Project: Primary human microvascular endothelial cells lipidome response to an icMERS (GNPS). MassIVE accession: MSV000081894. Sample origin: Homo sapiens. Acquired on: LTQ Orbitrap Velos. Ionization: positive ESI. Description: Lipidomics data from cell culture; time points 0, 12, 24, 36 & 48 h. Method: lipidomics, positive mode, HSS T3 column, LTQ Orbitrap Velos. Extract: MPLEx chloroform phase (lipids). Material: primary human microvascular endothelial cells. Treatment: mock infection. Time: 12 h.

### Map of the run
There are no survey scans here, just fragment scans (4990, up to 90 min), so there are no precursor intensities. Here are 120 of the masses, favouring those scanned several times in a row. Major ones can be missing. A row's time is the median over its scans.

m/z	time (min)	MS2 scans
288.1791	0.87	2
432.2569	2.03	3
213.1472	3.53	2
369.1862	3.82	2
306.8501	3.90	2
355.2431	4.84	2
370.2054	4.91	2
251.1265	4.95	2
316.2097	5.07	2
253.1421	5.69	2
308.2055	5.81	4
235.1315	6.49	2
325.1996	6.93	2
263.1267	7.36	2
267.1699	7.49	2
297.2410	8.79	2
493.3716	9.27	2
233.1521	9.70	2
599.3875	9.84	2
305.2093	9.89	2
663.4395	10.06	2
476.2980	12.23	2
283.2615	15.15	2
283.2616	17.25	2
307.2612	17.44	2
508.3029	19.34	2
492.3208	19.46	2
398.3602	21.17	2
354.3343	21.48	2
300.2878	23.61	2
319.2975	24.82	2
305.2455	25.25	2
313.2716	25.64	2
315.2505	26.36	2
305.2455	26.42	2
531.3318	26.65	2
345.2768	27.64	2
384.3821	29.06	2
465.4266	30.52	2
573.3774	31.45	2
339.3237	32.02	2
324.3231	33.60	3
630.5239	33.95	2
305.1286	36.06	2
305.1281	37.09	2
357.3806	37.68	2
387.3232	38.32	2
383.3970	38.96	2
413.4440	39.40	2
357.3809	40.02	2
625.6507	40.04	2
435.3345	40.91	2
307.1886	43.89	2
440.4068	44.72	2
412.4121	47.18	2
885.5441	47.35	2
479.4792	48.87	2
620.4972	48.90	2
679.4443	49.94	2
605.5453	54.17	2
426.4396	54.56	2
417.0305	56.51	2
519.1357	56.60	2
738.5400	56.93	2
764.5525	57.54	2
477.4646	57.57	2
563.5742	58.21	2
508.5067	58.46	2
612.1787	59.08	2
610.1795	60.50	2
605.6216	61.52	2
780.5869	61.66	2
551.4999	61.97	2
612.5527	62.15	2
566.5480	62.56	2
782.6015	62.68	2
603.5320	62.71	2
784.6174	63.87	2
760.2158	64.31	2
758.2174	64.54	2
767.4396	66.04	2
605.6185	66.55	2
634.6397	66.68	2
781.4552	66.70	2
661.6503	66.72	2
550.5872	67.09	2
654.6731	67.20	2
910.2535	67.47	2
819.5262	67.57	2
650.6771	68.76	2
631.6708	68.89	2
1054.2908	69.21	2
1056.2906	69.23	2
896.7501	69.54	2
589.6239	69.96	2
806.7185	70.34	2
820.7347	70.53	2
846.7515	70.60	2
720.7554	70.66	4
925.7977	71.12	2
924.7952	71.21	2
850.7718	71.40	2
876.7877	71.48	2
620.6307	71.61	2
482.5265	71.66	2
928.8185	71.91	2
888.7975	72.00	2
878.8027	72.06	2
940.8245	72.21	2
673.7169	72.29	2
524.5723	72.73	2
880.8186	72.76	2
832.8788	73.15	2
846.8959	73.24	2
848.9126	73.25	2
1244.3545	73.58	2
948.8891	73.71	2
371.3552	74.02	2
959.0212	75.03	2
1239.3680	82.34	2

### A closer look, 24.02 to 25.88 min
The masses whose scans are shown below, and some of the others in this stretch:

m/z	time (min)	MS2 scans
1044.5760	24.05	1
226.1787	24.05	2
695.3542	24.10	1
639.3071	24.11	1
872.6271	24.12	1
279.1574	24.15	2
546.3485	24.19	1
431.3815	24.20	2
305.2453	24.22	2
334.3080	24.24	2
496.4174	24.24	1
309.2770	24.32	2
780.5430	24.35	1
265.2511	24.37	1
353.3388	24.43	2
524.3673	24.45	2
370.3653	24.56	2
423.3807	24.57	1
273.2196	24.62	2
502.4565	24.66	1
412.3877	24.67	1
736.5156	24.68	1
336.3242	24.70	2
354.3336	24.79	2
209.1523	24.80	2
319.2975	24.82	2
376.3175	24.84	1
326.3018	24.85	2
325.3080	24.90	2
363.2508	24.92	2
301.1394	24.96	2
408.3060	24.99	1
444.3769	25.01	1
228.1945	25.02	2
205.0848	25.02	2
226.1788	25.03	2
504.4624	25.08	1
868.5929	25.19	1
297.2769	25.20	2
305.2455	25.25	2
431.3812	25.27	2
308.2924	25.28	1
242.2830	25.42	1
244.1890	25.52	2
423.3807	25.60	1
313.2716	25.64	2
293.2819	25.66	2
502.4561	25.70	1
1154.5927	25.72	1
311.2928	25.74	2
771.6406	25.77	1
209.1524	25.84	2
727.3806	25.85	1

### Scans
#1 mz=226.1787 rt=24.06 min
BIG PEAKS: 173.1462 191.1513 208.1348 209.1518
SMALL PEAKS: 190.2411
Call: The ion is C13H24NO2+. This scan alone may not settle the call. Some main peaks are unassigned, so the spectrum may be mixed.

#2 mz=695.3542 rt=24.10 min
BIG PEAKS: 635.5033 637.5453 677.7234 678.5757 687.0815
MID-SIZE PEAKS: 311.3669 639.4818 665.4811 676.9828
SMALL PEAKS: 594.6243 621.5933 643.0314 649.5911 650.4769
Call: Tentative composition C35H57N2O8P2+. Another ion of the same compound would help confirm this. Some main peaks are unassigned, so the spectrum may be mixed.

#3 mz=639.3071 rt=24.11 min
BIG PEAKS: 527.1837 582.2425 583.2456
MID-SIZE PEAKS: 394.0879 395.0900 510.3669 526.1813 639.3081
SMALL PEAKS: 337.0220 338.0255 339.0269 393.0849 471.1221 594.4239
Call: Mass differences fit C4H8 to 583.2456. No confident formula. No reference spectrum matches.

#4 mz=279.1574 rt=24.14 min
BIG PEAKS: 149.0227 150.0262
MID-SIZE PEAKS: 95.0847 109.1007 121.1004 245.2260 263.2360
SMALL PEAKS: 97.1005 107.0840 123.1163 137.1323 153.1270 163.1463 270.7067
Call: Ion C16H23O4+, likely [M+H]+ of C16H22O4; structure open. Some main peaks are unassigned, so the spectrum may be mixed.

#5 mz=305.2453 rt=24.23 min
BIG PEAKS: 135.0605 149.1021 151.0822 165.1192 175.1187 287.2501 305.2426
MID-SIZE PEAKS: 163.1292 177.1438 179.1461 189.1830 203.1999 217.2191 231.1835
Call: Tentative composition C20H33O2+. Some main peaks are unassigned, so the spectrum may be mixed.

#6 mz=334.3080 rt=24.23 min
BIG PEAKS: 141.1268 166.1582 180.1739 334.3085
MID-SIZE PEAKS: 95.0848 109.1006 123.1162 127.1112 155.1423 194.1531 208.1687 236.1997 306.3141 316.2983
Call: The ion is C22H40NO+. (p = 0.96).
Peak formulas, by exact mass:
  334.3085 C22H40NO+ (precursor)
  316.2983 C22H38N+ (H2O lost)
  306.3141 C21H40N+ (CO lost)
  236.1997 C15H26NO+ (C7H14 lost)
  208.1687 C13H22NO+ (C9H18 lost)
  194.1531 C12H20NO+ (C10H20 lost)
  180.1739 C12H22N+ (C10H18O lost)
  166.1582 C11H20N+ (C11H20O lost)
  155.1423 C10H19O+ (C12H21N lost)
  141.1268 C9H17O+ (C13H23N lost)
  127.1112 C8H15O+
  123.1162 C9H15+
  109.1006 C8H13+
  95.0848 C7H11+

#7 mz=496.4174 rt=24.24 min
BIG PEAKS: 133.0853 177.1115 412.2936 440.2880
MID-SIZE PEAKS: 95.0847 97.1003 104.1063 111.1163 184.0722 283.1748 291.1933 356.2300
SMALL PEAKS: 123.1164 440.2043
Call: Ion C26H58NO7+, likely [M+NH4]+ of C26H54O7; structure open.

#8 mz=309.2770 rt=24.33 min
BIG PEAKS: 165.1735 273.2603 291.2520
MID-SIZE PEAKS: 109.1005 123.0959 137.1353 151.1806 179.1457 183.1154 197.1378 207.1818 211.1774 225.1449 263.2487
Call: Tentative composition C20H37O2+. Some main peaks are unassigned, so the spectrum may be mixed.

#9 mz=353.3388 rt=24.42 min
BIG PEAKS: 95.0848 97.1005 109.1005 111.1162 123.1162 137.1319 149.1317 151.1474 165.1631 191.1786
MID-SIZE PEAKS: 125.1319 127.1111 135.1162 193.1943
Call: Ion C23H45O2+, likely [M+H]+ of C23H44O2; structure open. (p = 0.93).
Peak formulas, by exact mass:
  193.1943 C14H25+ (C9H20O2 lost)
  191.1786 C14H23+
  165.1631 C12H21+ (C11H24O2 lost)
  151.1474 C11H19+
  149.1317 C11H17+
  137.1319 C10H17+
  135.1162 C10H15+
  127.1111 C8H15O+
  125.1319 C9H17+
  123.1162 C9H15+
  111.1162 C8H15+
  109.1005 C8H13+
  97.1005 C7H13+
  95.0848 C7H11+

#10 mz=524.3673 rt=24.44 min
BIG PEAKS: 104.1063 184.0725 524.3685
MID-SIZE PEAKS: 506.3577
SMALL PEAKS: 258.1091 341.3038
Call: LPC 18:0, C26H54NO7P, [M+H]+; lysophosphatidylcholine by its class-specific fragments. Branching and the place of the chain on the backbone are not determined.
Peak formulas, by exact mass:
  524.3685 C26H55NO7P+ (precursor)
  506.3577 C26H53NO6P+ (H2O lost)
  184.0725 C5H15NO4P+
  104.1063 C5H14NO+

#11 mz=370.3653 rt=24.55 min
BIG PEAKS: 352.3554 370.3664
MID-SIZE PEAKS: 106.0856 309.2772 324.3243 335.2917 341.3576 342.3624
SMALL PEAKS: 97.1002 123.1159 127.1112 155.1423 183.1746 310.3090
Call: The ion is C23H48NO2+. (p = 0.96).
Peak formulas, by exact mass:
  370.3664 C23H48NO2+ (precursor)
  352.3554 C23H46NO+ (H2O lost)
  324.3243 C21H42NO+ (C2H6O lost)
  310.3090 C20H40NO+ (C3H8O lost)
  155.1423 C10H19O+
  127.1112 C8H15O+
  123.1159 C9H15+
  106.0856 C4H12NO2+
  97.1002 C7H13+

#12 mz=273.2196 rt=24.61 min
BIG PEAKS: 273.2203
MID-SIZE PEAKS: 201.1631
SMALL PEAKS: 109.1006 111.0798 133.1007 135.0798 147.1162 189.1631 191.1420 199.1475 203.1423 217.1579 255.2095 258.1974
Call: The ion is C19H29O+. (p = 0.99).
Peak formulas, by exact mass:
  273.2203 C19H29O+ (precursor)
  258.1974 C18H26O+•
  255.2095 C19H27+ (H2O lost)
  217.1579 C15H21O+ (C4H8 lost)
  203.1423 C14H19O+ (C5H10 lost)
  201.1631 C15H21+ (C4H8O lost)
  199.1475 C15H19+ (C4H10O lost)
  191.1420 C13H19O+ (C6H10 lost)
  189.1631 C14H21+ (C5H8O lost)
  147.1162 C11H15+ (C8H14O lost)
  135.0798 C9H11O+ (C10H18 lost)
  133.1007 C10H13+ (C9H16O lost)
  111.0798 C7H11O+ (C12H18 lost)
  109.1006 C8H13+ (C11H16O lost)

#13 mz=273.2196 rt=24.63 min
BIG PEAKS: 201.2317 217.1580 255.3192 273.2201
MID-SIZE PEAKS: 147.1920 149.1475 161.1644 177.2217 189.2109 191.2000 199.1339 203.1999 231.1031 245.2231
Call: The ion is C19H29O+. This scan alone may not settle the call.

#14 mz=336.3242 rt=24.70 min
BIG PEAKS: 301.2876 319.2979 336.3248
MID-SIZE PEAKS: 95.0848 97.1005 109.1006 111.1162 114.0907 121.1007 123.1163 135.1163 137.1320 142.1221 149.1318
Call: The ion is C22H42NO+. (p = 0.98).
Peak formulas, by exact mass:
  336.3248 C22H42NO+ (precursor)
  319.2979 C22H39O+ (NH3 lost)
  301.2876 C22H37+ (H2O + NH3 lost)
  149.1318 C11H17+ (C11H25NO lost)
  142.1221 C8H16NO+ (C14H26 lost)
  137.1320 C10H17+ (C12H25NO lost)
  135.1163 C10H15+
  123.1163 C9H15+
  121.1007 C9H13+
  114.0907 C6H12NO+
  111.1162 C8H15+
  109.1006 C8H13+
  97.1005 C7H13+
  95.0848 C7H11+

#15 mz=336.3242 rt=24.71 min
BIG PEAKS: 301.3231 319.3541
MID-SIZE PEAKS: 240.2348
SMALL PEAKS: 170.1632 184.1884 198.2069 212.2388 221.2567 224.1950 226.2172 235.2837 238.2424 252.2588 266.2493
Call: The ion is C22H42NO+. This scan alone may not settle the call. Some main peaks are unassigned, so the spectrum may be mixed.

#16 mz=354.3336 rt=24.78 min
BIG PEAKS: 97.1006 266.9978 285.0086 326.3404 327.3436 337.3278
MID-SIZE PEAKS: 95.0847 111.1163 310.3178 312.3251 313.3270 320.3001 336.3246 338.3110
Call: Mass differences fit H2O to 336.3246, CO to 326.3404. By mass alone: 111.1163 C8H15+, 97.1006 C7H13+, 95.0847 C7H11+. No confident formula. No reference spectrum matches.

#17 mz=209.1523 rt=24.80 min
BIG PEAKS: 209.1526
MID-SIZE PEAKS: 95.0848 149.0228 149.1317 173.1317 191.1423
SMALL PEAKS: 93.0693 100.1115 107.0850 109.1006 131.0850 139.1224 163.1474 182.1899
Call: Ion C13H21O2+, likely [M+H]+ of C13H20O2; structure open. (p = 0.75).
Peak formulas, by exact mass:
  209.1526 C13H21O2+ (precursor)
  191.1423 C13H19O+ (H2O lost)
  173.1317 C13H17+ (2 H2O lost)
  163.1474 C12H19+ (CH2O2 lost)
  149.1317 C11H17+ (C2H4O2 lost)
  131.0850 C10H11+
  109.1006 C8H13+ (C5H8O2 lost)
  107.0850 C8H11+ (C5H10O2 lost)
  95.0848 C7H11+ (C6H10O2 lost)
  93.0693 C7H9+ (C6H12O2 lost)

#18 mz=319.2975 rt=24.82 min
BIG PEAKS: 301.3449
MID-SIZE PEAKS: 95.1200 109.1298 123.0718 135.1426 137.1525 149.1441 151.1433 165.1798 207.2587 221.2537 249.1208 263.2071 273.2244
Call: The ion is C22H39O+. This scan alone may not settle the call. Some main peaks are unassigned, so the spectrum may be mixed.

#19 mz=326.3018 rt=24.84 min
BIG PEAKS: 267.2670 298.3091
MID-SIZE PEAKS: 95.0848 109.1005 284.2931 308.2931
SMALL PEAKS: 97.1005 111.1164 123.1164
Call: Ion C20H40NO2+, likely [M+H]+ of C20H39NO2; structure open. (p = 0.73).
Peak formulas, by exact mass:
  308.2931 C20H38NO+ (H2O lost)
  298.3091 C19H40NO+ (CO lost)
  284.2931 C18H38NO+ (C2H2O lost)
  267.2670 C18H35O+ (C2H5NO lost)
  123.1164 C9H15+
  109.1005 C8H13+
  97.1005 C7H13+
  95.0848 C7H11+
Ranked candidates for C20H39NO2 [M+H]+:
  N-(2-oxoethyl)octadecanamide, CCCCCCCCCCCCCCCCCC(=O)NCC=O 18%
  not listed 82%

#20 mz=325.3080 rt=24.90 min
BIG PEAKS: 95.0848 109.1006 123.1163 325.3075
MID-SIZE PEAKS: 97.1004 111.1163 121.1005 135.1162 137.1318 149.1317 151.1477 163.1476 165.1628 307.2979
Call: Ion C21H41O2+, likely [M+H]+ of C21H40O2; structure open. (p = 0.91).
Peak formulas, by exact mass:
  325.3075 C21H41O2+ (precursor)
  307.2979 C21H39O+ (H2O lost)
  165.1628 C12H21+ (C9H20O2 lost)
  163.1476 C12H19+
  151.1477 C11H19+ (C10H22O2 lost)
  149.1317 C11H17+
  137.1318 C10H17+ (C11H24O2 lost)
  135.1162 C10H15+
  123.1163 C9H15+
  121.1005 C9H13+
  111.1163 C8H15+
  109.1006 C8H13+
  97.1004 C7H13+
  95.0848 C7H11+

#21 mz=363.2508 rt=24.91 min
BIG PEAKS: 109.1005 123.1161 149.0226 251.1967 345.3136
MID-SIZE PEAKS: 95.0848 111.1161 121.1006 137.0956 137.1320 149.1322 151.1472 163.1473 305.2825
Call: Ion C22H35O4+, likely [M+H]+ of C22H34O4; structure open. (p = 0.75).
Peak formulas, by exact mass:
  163.1473 C12H19+
  151.1472 C11H19+
  149.1322 C11H17+
  149.0226 C8H5O3+
  137.1320 C10H17+
  137.0956 C9H13O+
  123.1161 C9H15+
  121.1006 C9H13+
  111.1161 C8H15+
  109.1005 C8H13+
  95.0848 C7H11+

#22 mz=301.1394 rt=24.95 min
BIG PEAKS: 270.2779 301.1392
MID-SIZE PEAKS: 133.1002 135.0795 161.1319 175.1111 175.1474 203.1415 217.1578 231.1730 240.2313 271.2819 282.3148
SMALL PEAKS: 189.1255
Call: Tentative composition C16H22NaO4+. The call may need more than this one scan.

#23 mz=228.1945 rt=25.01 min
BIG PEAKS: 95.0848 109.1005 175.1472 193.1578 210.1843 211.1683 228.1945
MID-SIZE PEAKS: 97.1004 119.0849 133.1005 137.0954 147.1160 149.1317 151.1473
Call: The ion is C13H26NO2+. (p = 1.00). Likely class: Fatty Acyls.
Peak formulas, by exact mass:
  228.1945 C13H26NO2+ (precursor)
  211.1683 C13H23O2+ (NH3 lost)
  210.1843 C13H24NO+ (H2O lost)
  193.1578 C13H21O+ (H2O + NH3 lost)
  175.1472 C13H19+ (2 H2O + NH3 lost)
  151.1473 C11H19+ (C2H7NO2 lost)
  149.1317 C11H17+
  147.1160 C11H15+
  133.1005 C10H13+
  119.0849 C9H11+
  109.1005 C8H13+ (C5H13NO2 lost)
  97.1004 C7H13+ (C6H13NO2 lost)
  95.0848 C7H11+ (C6H15NO2 lost)

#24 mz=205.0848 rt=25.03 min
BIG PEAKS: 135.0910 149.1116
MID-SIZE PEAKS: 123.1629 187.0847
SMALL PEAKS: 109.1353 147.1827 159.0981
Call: Tentative composition C12H13O3+. This scan alone may not settle the call. Some main peaks are unassigned, so the spectrum may be mixed.

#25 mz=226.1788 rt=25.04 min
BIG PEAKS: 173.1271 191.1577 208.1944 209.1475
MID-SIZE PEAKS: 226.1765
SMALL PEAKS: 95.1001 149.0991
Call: The ion is C13H24NO2+. This scan alone may not settle the call. Some main peaks are unassigned, so the spectrum may be mixed.

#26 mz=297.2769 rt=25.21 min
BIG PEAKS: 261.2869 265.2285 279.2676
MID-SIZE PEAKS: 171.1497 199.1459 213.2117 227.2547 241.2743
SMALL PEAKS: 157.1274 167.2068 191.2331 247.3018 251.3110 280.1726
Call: A weak lead: FA 19:1, C19H36O2, [M+H]+. (p = 0.56).
Peak formulas, by exact mass:
  279.2676 C19H35O+ (H2O lost)

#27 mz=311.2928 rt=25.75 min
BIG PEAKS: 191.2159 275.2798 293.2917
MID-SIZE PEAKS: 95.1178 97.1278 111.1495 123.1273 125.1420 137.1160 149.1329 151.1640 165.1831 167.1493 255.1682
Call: Tentative composition C20H39O2+. Some main peaks are unassigned, so the spectrum may be mixed.

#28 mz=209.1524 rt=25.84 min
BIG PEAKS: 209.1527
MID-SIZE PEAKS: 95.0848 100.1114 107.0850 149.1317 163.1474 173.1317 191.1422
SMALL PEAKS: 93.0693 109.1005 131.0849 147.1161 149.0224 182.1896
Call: Ion C13H21O2+, likely [M+H]+ of C13H20O2; structure open. (p = 0.75).
Peak formulas, by exact mass:
  209.1527 C13H21O2+ (precursor)
  191.1422 C13H19O+ (H2O lost)
  173.1317 C13H17+ (2 H2O lost)
  163.1474 C12H19+ (CH2O2 lost)
  149.1317 C11H17+ (C2H4O2 lost)
  147.1161 C11H15+ (C2H6O2 lost)
  131.0849 C10H11+
  109.1005 C8H13+ (C5H8O2 lost)
  107.0850 C8H11+ (C5H10O2 lost)
  95.0848 C7H11+ (C6H10O2 lost)
  93.0693 C7H9+ (C6H12O2 lost)

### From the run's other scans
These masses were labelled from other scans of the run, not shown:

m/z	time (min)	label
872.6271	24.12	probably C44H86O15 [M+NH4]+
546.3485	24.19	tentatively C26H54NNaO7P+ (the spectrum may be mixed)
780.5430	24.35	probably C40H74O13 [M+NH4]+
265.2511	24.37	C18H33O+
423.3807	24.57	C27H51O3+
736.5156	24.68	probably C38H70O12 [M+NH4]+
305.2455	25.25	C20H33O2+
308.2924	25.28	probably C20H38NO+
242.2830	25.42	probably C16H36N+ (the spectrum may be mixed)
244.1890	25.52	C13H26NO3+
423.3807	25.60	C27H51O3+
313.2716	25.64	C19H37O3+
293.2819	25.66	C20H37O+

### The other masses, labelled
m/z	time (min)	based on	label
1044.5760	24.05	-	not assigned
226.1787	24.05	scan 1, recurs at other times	probably C13H24NO2+ (the spectrum may be mixed) (perhaps background, or a peak's tail)
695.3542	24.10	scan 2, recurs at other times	tentatively C35H57N2O8P2+ (the spectrum may be mixed) (perhaps background, or a peak's tail)
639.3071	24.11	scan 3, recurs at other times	not assigned (perhaps background, or a peak's tail)
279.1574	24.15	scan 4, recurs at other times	probably C16H22O4 [M+H]+ (the spectrum may be mixed) (perhaps background, or a peak's tail)
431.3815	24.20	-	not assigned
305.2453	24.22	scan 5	tentatively C20H33O2+ (the spectrum may be mixed)
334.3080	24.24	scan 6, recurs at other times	C22H40NO+ (perhaps background, or a peak's tail)
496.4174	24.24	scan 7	probably C26H54O7 [M+NH4]+
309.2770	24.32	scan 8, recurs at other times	tentatively C20H37O2+ (the spectrum may be mixed) (perhaps background, or a peak's tail)
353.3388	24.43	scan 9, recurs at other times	probably C23H44O2 [M+H]+ (perhaps background, or a peak's tail)
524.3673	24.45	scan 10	LPC 18:0, C26H54NO7P [M+H]+
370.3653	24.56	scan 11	C23H48NO2+
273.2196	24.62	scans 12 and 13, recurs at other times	C19H29O+ (perhaps background, or a peak's tail)
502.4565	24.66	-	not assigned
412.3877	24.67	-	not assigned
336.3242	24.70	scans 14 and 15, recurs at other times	C22H42NO+ (perhaps background, or a peak's tail)
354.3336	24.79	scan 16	not assigned
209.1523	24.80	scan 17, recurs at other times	probably C13H20O2 [M+H]+ (perhaps background, or a peak's tail)
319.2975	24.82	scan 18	probably C22H39O+ (the spectrum may be mixed)
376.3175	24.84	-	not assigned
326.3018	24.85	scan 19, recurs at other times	probably C20H39NO2 [M+H]+ (perhaps background, or a peak's tail)
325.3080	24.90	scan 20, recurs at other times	probably C21H40O2 [M+H]+ (perhaps background, or a peak's tail)
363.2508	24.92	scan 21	probably C22H34O4 [M+H]+
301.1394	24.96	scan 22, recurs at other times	tentatively C16H22NaO4+ (perhaps background, or a peak's tail)
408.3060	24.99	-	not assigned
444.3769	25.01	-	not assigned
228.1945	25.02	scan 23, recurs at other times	C13H26NO2+ (perhaps background, or a peak's tail)
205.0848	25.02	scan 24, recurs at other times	tentatively C12H13O3+ (the spectrum may be mixed) (perhaps background, or a peak's tail)
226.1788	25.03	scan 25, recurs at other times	probably C13H24NO2+ (the spectrum may be mixed) (perhaps background, or a peak's tail)
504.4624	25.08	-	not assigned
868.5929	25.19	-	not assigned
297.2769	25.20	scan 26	tentatively FA 19:1, C19H36O2 [M+H]+
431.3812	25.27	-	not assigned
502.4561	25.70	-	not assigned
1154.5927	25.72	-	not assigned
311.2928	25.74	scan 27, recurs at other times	tentatively C20H39O2+ (the spectrum may be mixed) (perhaps background, or a peak's tail)
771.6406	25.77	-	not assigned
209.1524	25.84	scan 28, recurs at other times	probably C13H20O2 [M+H]+ (perhaps background, or a peak's tail)
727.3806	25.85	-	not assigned